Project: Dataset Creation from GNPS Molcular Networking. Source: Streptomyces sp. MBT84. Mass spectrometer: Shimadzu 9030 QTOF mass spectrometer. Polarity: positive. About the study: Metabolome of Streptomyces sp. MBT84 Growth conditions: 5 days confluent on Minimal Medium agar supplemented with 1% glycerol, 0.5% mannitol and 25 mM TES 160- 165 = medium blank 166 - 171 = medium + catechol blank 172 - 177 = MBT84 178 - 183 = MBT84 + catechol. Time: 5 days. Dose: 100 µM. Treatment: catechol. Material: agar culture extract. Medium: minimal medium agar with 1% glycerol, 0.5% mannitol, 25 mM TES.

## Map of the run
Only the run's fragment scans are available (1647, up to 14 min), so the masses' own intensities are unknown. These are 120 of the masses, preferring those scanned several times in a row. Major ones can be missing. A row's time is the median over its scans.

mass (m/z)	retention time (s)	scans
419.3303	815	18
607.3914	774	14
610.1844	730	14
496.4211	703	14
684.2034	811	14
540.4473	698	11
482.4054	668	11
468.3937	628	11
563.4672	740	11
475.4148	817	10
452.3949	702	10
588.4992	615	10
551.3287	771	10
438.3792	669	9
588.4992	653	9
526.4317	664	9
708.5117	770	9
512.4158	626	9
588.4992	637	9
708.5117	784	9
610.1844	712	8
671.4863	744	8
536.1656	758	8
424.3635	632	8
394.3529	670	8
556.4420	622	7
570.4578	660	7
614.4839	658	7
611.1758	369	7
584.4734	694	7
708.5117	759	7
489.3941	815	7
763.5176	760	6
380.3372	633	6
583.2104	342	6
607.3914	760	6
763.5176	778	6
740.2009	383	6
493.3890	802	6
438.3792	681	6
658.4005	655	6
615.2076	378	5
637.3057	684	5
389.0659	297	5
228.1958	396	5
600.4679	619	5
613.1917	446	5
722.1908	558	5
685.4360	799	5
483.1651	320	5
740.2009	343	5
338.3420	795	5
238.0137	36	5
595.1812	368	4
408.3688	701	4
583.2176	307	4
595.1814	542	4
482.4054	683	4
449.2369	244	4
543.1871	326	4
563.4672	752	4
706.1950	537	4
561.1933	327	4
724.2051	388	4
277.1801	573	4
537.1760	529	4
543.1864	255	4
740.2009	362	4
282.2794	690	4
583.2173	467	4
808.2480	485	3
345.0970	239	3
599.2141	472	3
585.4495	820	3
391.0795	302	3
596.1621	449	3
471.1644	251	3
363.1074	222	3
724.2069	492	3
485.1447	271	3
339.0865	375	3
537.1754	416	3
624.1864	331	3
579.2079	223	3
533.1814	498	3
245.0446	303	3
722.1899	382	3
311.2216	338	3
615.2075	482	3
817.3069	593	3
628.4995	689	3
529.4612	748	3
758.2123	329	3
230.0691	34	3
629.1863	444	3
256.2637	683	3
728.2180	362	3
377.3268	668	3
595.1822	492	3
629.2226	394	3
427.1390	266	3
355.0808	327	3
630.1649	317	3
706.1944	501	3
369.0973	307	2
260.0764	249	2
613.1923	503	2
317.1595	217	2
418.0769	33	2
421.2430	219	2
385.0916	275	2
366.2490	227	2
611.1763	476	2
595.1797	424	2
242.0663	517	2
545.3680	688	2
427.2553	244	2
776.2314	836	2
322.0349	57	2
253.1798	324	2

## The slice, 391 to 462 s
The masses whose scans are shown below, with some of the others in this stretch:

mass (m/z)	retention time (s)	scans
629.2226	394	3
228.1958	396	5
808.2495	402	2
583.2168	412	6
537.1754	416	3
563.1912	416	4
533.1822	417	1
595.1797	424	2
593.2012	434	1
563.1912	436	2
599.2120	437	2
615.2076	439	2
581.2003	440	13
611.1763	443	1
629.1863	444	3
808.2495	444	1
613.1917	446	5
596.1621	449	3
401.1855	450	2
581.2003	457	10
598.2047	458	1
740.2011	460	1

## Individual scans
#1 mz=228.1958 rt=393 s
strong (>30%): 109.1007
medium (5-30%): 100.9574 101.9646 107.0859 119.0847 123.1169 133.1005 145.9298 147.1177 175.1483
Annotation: Composition C13H26NO2+; not identified further. Confidence 1.00.
Peaks:
  175.1483: C13H19+ (2 H2O + NH3 lost)
  147.1177: C11H15+
  133.1005: C10H13+
  123.1169: C9H15+
  119.0847: C9H11+
  109.1007: C8H13+
  107.0859: C8H11+

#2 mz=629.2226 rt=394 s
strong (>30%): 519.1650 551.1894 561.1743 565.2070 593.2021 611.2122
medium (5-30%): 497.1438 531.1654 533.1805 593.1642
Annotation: Likely formula C32H36O13 ([M+H]+, ion C32H37O13+). Confidence 0.94.
Peaks:
  611.2122: C32H35O12+ (H2O lost)
  593.2021: C32H33O11+ (2 H2O lost)
  565.2070: C31H33O10+ (CH2O2 + H2O lost)
  561.1743: C31H29O10+
  551.1894: C30H31O10+ (C2H6O3 lost)
  533.1805: C30H29O9+
  531.1654: C30H27O9+
  519.1650: C29H27O9+
  497.1438: C26H25O10+

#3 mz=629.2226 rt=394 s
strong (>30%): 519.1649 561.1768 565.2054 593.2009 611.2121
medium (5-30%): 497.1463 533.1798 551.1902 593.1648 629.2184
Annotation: Likely formula C32H36O13 ([M+H]+, ion C32H37O13+). Confidence 0.95.
Peaks:
  629.2184: C32H37O13+ precursor
  611.2121: C32H35O12+ (H2O lost)
  593.2009: C32H33O11+ (2 H2O lost)
  565.2054: C31H33O10+ (CH2O2 + H2O lost)
  561.1768: C31H29O10+
  551.1902: C30H31O10+ (C2H6O3 lost)
  533.1798: C30H29O9+
  519.1649: C29H27O9+

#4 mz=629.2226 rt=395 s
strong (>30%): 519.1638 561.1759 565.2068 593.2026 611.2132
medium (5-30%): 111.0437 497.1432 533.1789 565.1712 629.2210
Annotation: Likely formula C32H36O13 ([M+H]+, ion C32H37O13+). Confidence 0.95.
Peaks:
  629.2210: C32H37O13+ precursor
  611.2132: C32H35O12+ (H2O lost)
  593.2026: C32H33O11+ (2 H2O lost)
  565.2068: C31H33O10+ (CH2O2 + H2O lost)
  565.1712: C30H29O11+
  561.1759: C31H29O10+
  533.1789: C30H29O9+
  519.1638: C29H27O9+
  497.1432: C26H25O10+
  111.0437: C6H7O2+

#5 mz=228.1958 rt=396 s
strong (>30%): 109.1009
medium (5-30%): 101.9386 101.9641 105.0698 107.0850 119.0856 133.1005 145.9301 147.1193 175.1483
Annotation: Composition C13H26NO2+; not identified further. Confidence 1.00.
Peaks:
  175.1483: C13H19+ (2 H2O + NH3 lost)
  133.1005: C10H13+
  119.0856: C9H11+
  109.1009: C8H13+
  107.0850: C8H11+
  105.0698: C8H9+

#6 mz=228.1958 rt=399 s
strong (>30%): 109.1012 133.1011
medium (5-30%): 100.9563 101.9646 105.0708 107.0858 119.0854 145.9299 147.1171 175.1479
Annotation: Composition C13H26NO2+; not identified further. Confidence 1.00.
Peaks:
  175.1479: C13H19+ (2 H2O + NH3 lost)
  147.1171: C11H15+
  133.1011: C10H13+
  119.0854: C9H11+
  109.1012: C8H13+
  107.0858: C8H11+

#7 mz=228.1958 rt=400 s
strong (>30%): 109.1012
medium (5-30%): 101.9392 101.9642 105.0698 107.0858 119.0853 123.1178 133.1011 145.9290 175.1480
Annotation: Composition C13H26NO2+; not identified further. Confidence 1.00.
Peaks:
  175.1480: C13H19+ (2 H2O + NH3 lost)
  133.1011: C10H13+
  119.0853: C9H11+
  109.1012: C8H13+
  107.0858: C8H11+
  105.0698: C8H9+

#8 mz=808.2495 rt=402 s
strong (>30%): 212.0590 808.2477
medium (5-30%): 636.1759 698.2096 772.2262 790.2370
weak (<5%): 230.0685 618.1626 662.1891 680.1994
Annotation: Precursor loses H2O to 790.2370, 2 H2O to 772.2262, C6H10O4 to 662.1891.

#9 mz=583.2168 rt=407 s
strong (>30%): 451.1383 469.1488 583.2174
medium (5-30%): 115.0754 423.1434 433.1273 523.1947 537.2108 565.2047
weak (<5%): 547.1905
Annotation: Likely formula C31H34O11 ([M+H]+, ion C31H35O11+). Confidence 0.93.
Peaks:
  583.2174: C31H35O11+ precursor
  565.2047: C31H33O10+ (H2O lost)
  537.2108: C30H33O9+ (CH2O2 lost)
  523.1947: C29H31O9+ (C2H4O2 lost)
  469.1488: C25H25O9+
  451.1383: C25H23O8+
  433.1273: C25H21O7+
  423.1434: C24H23O7+
  115.0754: C6H11O2+

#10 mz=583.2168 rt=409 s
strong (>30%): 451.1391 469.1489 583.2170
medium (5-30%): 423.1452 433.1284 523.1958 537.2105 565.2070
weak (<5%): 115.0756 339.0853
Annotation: Composition C31H35O11+; not identified further. Confidence 0.99.
Peaks:
  583.2170: C31H35O11+ precursor
  565.2070: C31H33O10+ (H2O lost)
  537.2105: C30H33O9+ (CH2O2 lost)
  523.1958: C29H31O9+ (C2H4O2 lost)
  469.1489: C25H25O9+
  451.1391: C25H23O8+
  433.1284: C25H21O7+
  423.1452: C24H23O7+
  339.0853: C19H15O6+
  115.0756: C6H11O2+

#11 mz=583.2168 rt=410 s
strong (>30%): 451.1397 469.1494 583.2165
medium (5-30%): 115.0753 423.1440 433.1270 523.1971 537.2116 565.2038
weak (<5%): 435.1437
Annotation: Likely formula C31H34O11 ([M+H]+, ion C31H35O11+). Confidence 0.93.
Peaks:
  583.2165: C31H35O11+ precursor
  537.2116: C30H33O9+ (CH2O2 lost)
  523.1971: C29H31O9+ (C2H4O2 lost)
  469.1494: C25H25O9+
  451.1397: C25H23O8+
  435.1437: C25H23O7+
  433.1270: C25H21O7+
  423.1440: C24H23O7+
  115.0753: C6H11O2+

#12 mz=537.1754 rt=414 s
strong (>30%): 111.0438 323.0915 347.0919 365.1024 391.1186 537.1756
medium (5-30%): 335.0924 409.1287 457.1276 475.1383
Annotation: Composition C29H29O10+; not identified further. Confidence 1.00.
Peaks:
  537.1756: C29H29O10+ precursor
  475.1383: C27H23O8+ (C2H6O2 lost)
  457.1276: C27H21O7+
  409.1287: C23H21O7+
  391.1186: C23H19O6+
  365.1024: C21H17O6+
  347.0919: C21H15O5+
  335.0924: C20H15O5+
  323.0915: C19H15O5+
  111.0438: C6H7O2+

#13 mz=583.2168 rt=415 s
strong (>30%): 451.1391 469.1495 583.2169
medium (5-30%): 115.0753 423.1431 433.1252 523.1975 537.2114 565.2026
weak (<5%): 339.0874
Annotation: Likely formula C31H34O11 ([M+H]+, ion C31H35O11+). Confidence 0.93.
Peaks:
  583.2169: C31H35O11+ precursor
  537.2114: C30H33O9+ (CH2O2 lost)
  523.1975: C29H31O9+ (C2H4O2 lost)
  469.1495: C25H25O9+
  451.1391: C25H23O8+
  423.1431: C24H23O7+
  339.0874: C19H15O6+
  115.0753: C6H11O2+

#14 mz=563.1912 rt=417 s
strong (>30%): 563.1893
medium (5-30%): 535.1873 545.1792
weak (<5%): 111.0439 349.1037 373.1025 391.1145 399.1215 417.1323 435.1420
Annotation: Precursor loses H2O to 545.1792. By mass alone: 111.0439 C6H7O2+.

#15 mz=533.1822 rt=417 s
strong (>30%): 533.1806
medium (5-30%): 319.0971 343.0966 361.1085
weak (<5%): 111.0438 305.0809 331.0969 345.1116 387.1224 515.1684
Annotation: Tentative composition C30H29O9+. Confidence 0.69.
Peaks:
  533.1806: C30H29O9+ precursor
  515.1684: C30H27O8+ (H2O lost)
  387.1224: C24H19O5+
  345.1116: C22H17O4+
  343.0966: C22H15O4+
  331.0969: C21H15O4+
  319.0971: C20H15O4+
  305.0809: C19H13O4+
  111.0438: C6H7O2+

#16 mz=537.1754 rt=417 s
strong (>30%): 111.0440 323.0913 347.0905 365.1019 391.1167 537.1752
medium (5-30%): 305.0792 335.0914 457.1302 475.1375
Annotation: Composition C29H29O10+; not identified further. Confidence 1.00.
Peaks:
  537.1752: C29H29O10+ precursor
  475.1375: C27H23O8+ (C2H6O2 lost)
  391.1167: C23H19O6+
  365.1019: C21H17O6+
  347.0905: C21H15O5+
  335.0914: C20H15O5+
  323.0913: C19H15O5+
  111.0440: C6H7O2+

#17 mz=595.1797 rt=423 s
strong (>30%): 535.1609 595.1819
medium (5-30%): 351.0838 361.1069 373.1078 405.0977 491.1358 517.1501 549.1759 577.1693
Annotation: Likely formula C31H30O12 ([M+H]+, ion C31H31O12+). Confidence 0.72.
Peaks:
  595.1819: C31H31O12+ precursor
  577.1693: C31H29O11+ (H2O lost)
  549.1759: C30H29O10+ (CH2O2 lost)
  535.1609: C29H27O10+ (C2H4O2 lost)
  517.1501: C29H25O9+ (C2H6O3 lost)
  405.0977: C23H17O7+
  373.1078: C23H17O5+
  361.1069: C22H17O5+

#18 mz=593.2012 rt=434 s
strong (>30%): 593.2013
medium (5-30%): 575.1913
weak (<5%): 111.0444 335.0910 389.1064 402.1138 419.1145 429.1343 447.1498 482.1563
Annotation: Likely formula C32H32O11 ([M+H]+, ion C32H33O11+). Confidence 0.94.
Possible structures for C32H32O11 [M+H]+ (probability):
  Grincamycin M, COc1cc2c(c3c1CC(C)(O)CC3=O)C(=O)c1ccc(C3CC4OC5CC(=O)C(C)OC5OC4C(C)O3)c(O)c1C2=O, p=20%
  none of these, p=80%
Peaks:
  593.2013: C32H33O11+ precursor
  575.1913: C32H31O10+ (H2O lost)
  429.1343: C26H21O6+
  402.1138: C17H22O11+•
  389.1064: C16H21O11+
  335.0910: C20H15O5+
  111.0444: C6H7O2+

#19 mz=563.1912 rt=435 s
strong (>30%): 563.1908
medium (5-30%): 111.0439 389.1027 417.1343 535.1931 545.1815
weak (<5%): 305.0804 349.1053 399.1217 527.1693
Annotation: Likely formula C31H30O10 ([M+H]+, ion C31H31O10+). Confidence 0.98.
Possible structures for C31H30O10 [M+H]+ (probability):
  Moromycin B, CC1OC2OC3C(C)OC(c4ccc5c(c4O)C(=O)c4ccc6c(c4C5=O)C(=O)CC(C)(O)C6)CC3OC2CC1=O, p=18%
  Grincamycin L, CC1OC(OC2CCC(c3ccc4c(c3O)C(=O)c3cc5c(c(O)c3C4=O)CC(C)(O)CC5=O)OC2C)C=CC1=O, p=13%
  none of these, p=69%
Peaks:
  563.1908: C31H31O10+ precursor
  545.1815: C31H29O9+ (H2O lost)
  527.1693: C31H27O8+ (2 H2O lost)
  417.1343: C25H21O6+
  399.1217: C25H19O5+
  389.1027: C23H17O6+
  349.1053: C21H17O5+
  305.0804: C19H13O4+
  111.0439: C6H7O2+

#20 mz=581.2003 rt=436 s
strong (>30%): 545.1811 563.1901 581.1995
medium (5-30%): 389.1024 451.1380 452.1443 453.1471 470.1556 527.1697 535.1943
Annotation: Likely formula C31H32O11 ([M+H]+, ion C31H33O11+). Confidence 0.77.
Peaks:
  581.1995: C31H33O11+ precursor
  563.1901: C31H31O10+ (H2O lost)
  545.1811: C31H29O9+ (2 H2O lost)
  535.1943: C30H31O9+ (CH2O2 lost)
  527.1697: C31H27O8+ (3 H2O lost)
  470.1556: C25H26O9+•
  452.1443: C25H24O8+•
  451.1380: C25H23O8+
  389.1024: C23H17O6+

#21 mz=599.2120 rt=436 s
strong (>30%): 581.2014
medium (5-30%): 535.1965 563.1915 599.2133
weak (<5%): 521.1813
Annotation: Likely formula C31H34O12 ([M+H]+, ion C31H35O12+). Confidence 0.91.
Peaks:
  599.2133: C31H35O12+ precursor
  581.2014: C31H33O11+ (H2O lost)
  563.1915: C31H31O10+ (2 H2O lost)
  535.1965: C30H31O9+ (CH2O2 + H2O lost)
  521.1813: C29H29O9+ (C2H6O3 lost)

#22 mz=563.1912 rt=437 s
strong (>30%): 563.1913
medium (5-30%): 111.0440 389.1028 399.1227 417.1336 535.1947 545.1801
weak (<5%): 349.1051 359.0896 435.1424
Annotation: Likely formula C31H30O10 ([M+H]+, ion C31H31O10+). Confidence 0.98.
Possible structures for C31H30O10 [M+H]+ (probability):
  Moromycin B, CC1OC2OC3C(C)OC(c4ccc5c(c4O)C(=O)c4ccc6c(c4C5=O)C(=O)CC(C)(O)C6)CC3OC2CC1=O, p=18%
  Grincamycin L, CC1OC(OC2CCC(c3ccc4c(c3O)C(=O)c3cc5c(c(O)c3C4=O)CC(C)(O)CC5=O)OC2C)C=CC1=O, p=13%
  none of these, p=69%
Peaks:
  563.1913: C31H31O10+ precursor
  545.1801: C31H29O9+ (H2O lost)
  535.1947: C30H31O9+ (CO lost)
  435.1424: C25H23O7+
  417.1336: C25H21O6+
  399.1227: C25H19O5+
  389.1028: C23H17O6+
  359.0896: C22H15O5+
  111.0440: C6H7O2+

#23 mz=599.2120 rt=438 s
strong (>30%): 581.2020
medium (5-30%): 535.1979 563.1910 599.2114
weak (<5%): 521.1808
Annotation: Likely formula C31H34O12 ([M+H]+, ion C31H35O12+). Confidence 0.91.
Peaks:
  599.2114: C31H35O12+ precursor
  581.2020: C31H33O11+ (H2O lost)
  563.1910: C31H31O10+ (2 H2O lost)
  535.1979: C30H31O9+ (CH2O2 + H2O lost)
  521.1808: C29H29O9+ (C2H6O3 lost)

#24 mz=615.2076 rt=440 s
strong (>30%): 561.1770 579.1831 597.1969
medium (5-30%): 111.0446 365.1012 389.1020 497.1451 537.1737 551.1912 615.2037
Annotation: Likely formula C31H34O13 ([M+H]+, ion C31H35O13+). Confidence 0.95.
Peaks:
  615.2037: C31H35O13+ precursor
  597.1969: C31H33O12+ (H2O lost)
  579.1831: C31H31O11+ (2 H2O lost)
  561.1770: C31H29O10+ (3 H2O lost)
  551.1912: C30H31O10+ (CH2O2 + H2O lost)
  537.1737: C29H29O10+ (C2H6O3 lost)
  497.1451: C26H25O10+
  389.1020: C23H17O6+
  365.1012: C21H17O6+
  111.0446: C6H7O2+

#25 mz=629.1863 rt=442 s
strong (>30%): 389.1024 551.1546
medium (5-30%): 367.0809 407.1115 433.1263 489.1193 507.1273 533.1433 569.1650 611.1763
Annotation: Composition C31H33O14+; not identified further. Confidence 0.99.
Peaks:
  611.1763: C31H31O13+ (H2O lost)
  569.1650: C29H29O12+ (C2H4O2 lost)
  551.1546: C29H27O11+ (C2H6O3 lost)
  533.1433: C29H25O10+
  507.1273: C27H23O10+
  433.1263: C25H21O7+
  407.1115: C23H19O7+
  389.1024: C23H17O6+
  367.0809: C20H15O7+

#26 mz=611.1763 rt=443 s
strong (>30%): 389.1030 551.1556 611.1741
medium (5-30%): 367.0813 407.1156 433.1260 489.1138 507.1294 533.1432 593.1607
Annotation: Likely formula C31H30O13 ([M+H]+, ion C31H31O13+). Confidence 0.74.
Peaks:
  611.1741: C31H31O13+ precursor
  551.1556: C29H27O11+ (C2H4O2 lost)
  533.1432: C29H25O10+ (C2H6O3 lost)
  507.1294: C27H23O10+
  433.1260: C25H21O7+
  389.1030: C23H17O6+
  367.0813: C20H15O7+

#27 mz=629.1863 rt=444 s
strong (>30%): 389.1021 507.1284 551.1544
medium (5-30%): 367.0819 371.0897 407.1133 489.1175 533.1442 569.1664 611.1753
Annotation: Likely formula C31H32O14 ([M+H]+, ion C31H33O14+). Confidence 0.97.
Possible structures for C31H32O14 [M+H]+ (probability):
  Vineomycin F, CC(=O)OC1OC2C(C)OC(c3ccc4c(c3O)C(=O)c3ccc(CC(C)(O)CC(=O)O)c(O)c3C4=O)CC2OC1CC(=O)O, p=23%
  none of these, p=77%
Peaks:
  611.1753: C31H31O13+ (H2O lost)
  569.1664: C29H29O12+ (C2H4O2 lost)
  551.1544: C29H27O11+ (C2H6O3 lost)
  533.1442: C29H25O10+
  507.1284: C27H23O10+
  407.1133: C23H19O7+
  389.1021: C23H17O6+
  371.0897: C23H15O5+
  367.0819: C20H15O7+

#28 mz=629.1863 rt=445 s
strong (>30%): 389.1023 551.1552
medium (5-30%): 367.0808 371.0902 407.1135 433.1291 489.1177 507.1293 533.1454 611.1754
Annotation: Likely formula C31H32O14 ([M+H]+, ion C31H33O14+). Confidence 0.97.
Possible structures for C31H32O14 [M+H]+ (probability):
  Vineomycin F, CC(=O)OC1OC2C(C)OC(c3ccc4c(c3O)C(=O)c3ccc(CC(C)(O)CC(=O)O)c(O)c3C4=O)CC2OC1CC(=O)O, p=23%
  none of these, p=77%
Peaks:
  611.1754: C31H31O13+ (H2O lost)
  551.1552: C29H27O11+ (C2H6O3 lost)
  533.1454: C29H25O10+
  507.1293: C27H23O10+
  433.1291: C25H21O7+
  407.1135: C23H19O7+
  389.1023: C23H17O6+
  371.0902: C23H15O5+
  367.0808: C20H15O7+

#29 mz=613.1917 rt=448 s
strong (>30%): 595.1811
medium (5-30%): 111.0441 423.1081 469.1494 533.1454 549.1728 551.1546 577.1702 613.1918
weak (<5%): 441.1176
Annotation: Likely formula C31H32O13 ([M+H]+, ion C31H33O13+). Confidence 0.85.
Peaks:
  613.1918: C31H33O13+ precursor
  595.1811: C31H31O12+ (H2O lost)
  577.1702: C31H29O11+ (2 H2O lost)
  551.1546: C29H27O11+ (C2H6O2 lost)
  549.1728: C30H29O10+ (CH2O2 + H2O lost)
  533.1454: C29H25O10+
  469.1494: C25H25O9+
  441.1176: C23H21O9+
  423.1081: C23H19O8+
  111.0441: C6H7O2+

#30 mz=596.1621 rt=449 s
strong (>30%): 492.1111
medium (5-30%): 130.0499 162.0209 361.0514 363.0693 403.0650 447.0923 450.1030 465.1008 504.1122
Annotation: Precursor loses C6H10O4 to 450.1030. By mass alone: 130.0499 C5H8NO3+.

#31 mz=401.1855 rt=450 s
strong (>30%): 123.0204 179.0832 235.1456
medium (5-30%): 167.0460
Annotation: Likely calcium adduct ion: CaC18H33O7+. Confidence 0.55.

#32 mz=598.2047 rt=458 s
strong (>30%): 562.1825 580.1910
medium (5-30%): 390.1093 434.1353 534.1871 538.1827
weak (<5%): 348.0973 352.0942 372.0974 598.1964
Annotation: Precursor loses 2 H2O to 562.1825, C2H4O2 to 538.1827, CH2O2 + H2O to 534.1871.

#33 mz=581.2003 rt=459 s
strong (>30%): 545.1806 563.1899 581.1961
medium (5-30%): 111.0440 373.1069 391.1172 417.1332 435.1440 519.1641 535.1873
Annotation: Tentative composition C31H33O11+. Confidence 0.61.
Peaks:
  581.1961: C31H33O11+ precursor
  563.1899: C31H31O10+ (H2O lost)
  545.1806: C31H29O9+ (2 H2O lost)
  519.1641: C29H27O9+ (C2H6O2 lost)
  435.1440: C25H23O7+
  417.1332: C25H21O6+
  391.1172: C23H19O6+
  373.1069: C23H17O5+
  111.0440: C6H7O2+

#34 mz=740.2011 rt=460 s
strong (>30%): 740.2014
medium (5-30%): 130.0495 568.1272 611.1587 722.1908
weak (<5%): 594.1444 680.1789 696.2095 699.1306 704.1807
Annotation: Ranked ion formulas (unconfirmed): C36H38NO14S+, score 0.18; C39H35ClN3O10+, score 0.12. Precursor loses H2O to 722.1908, 2 H2O to 704.1807, CO2 to 696.2095, C5H7NO3 to 611.1587. By mass alone: 130.0495 C5H8NO3+.

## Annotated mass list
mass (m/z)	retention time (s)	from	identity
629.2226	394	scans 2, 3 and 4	probably C32H36O13 [M+H]+
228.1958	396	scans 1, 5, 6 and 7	C13H26NO2+
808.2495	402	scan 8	unassigned
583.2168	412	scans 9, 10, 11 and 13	probably C31H34O11 [M+H]+
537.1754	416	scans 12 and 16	C29H29O10+
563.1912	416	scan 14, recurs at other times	unassigned (perhaps background, or a peak's tail)
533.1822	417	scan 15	tentatively C30H29O9+
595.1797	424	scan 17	probably C31H30O12 [M+H]+
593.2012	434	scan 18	probably C32H32O11 [M+H]+
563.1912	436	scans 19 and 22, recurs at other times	probably C31H30O10 [M+H]+ (perhaps background, or a peak's tail)
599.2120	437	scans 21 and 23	probably C31H34O12 [M+H]+
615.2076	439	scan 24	probably C31H34O13 [M+H]+
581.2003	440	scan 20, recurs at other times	probably C31H32O11 [M+H]+ (perhaps background, or a peak's tail)
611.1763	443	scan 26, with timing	probably [M+H-H2O]+ of the molecule that gives 629.1863 (C31H32O14)
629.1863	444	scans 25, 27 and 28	probably C31H32O14 [M+H]+
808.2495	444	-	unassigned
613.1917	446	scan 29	probably C31H32O13 [M+H]+
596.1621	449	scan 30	unassigned
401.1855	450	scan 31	probably a calcium adduct ion
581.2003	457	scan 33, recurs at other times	tentatively C31H33O11+ (perhaps background, or a peak's tail)
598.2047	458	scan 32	unassigned
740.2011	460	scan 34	unassigned

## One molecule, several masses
- At 444 s, 2 masses probably come from one molecule, C31H32O14: 629.1863 [M+H]+ and 611.1763 [M+H-H2O]+.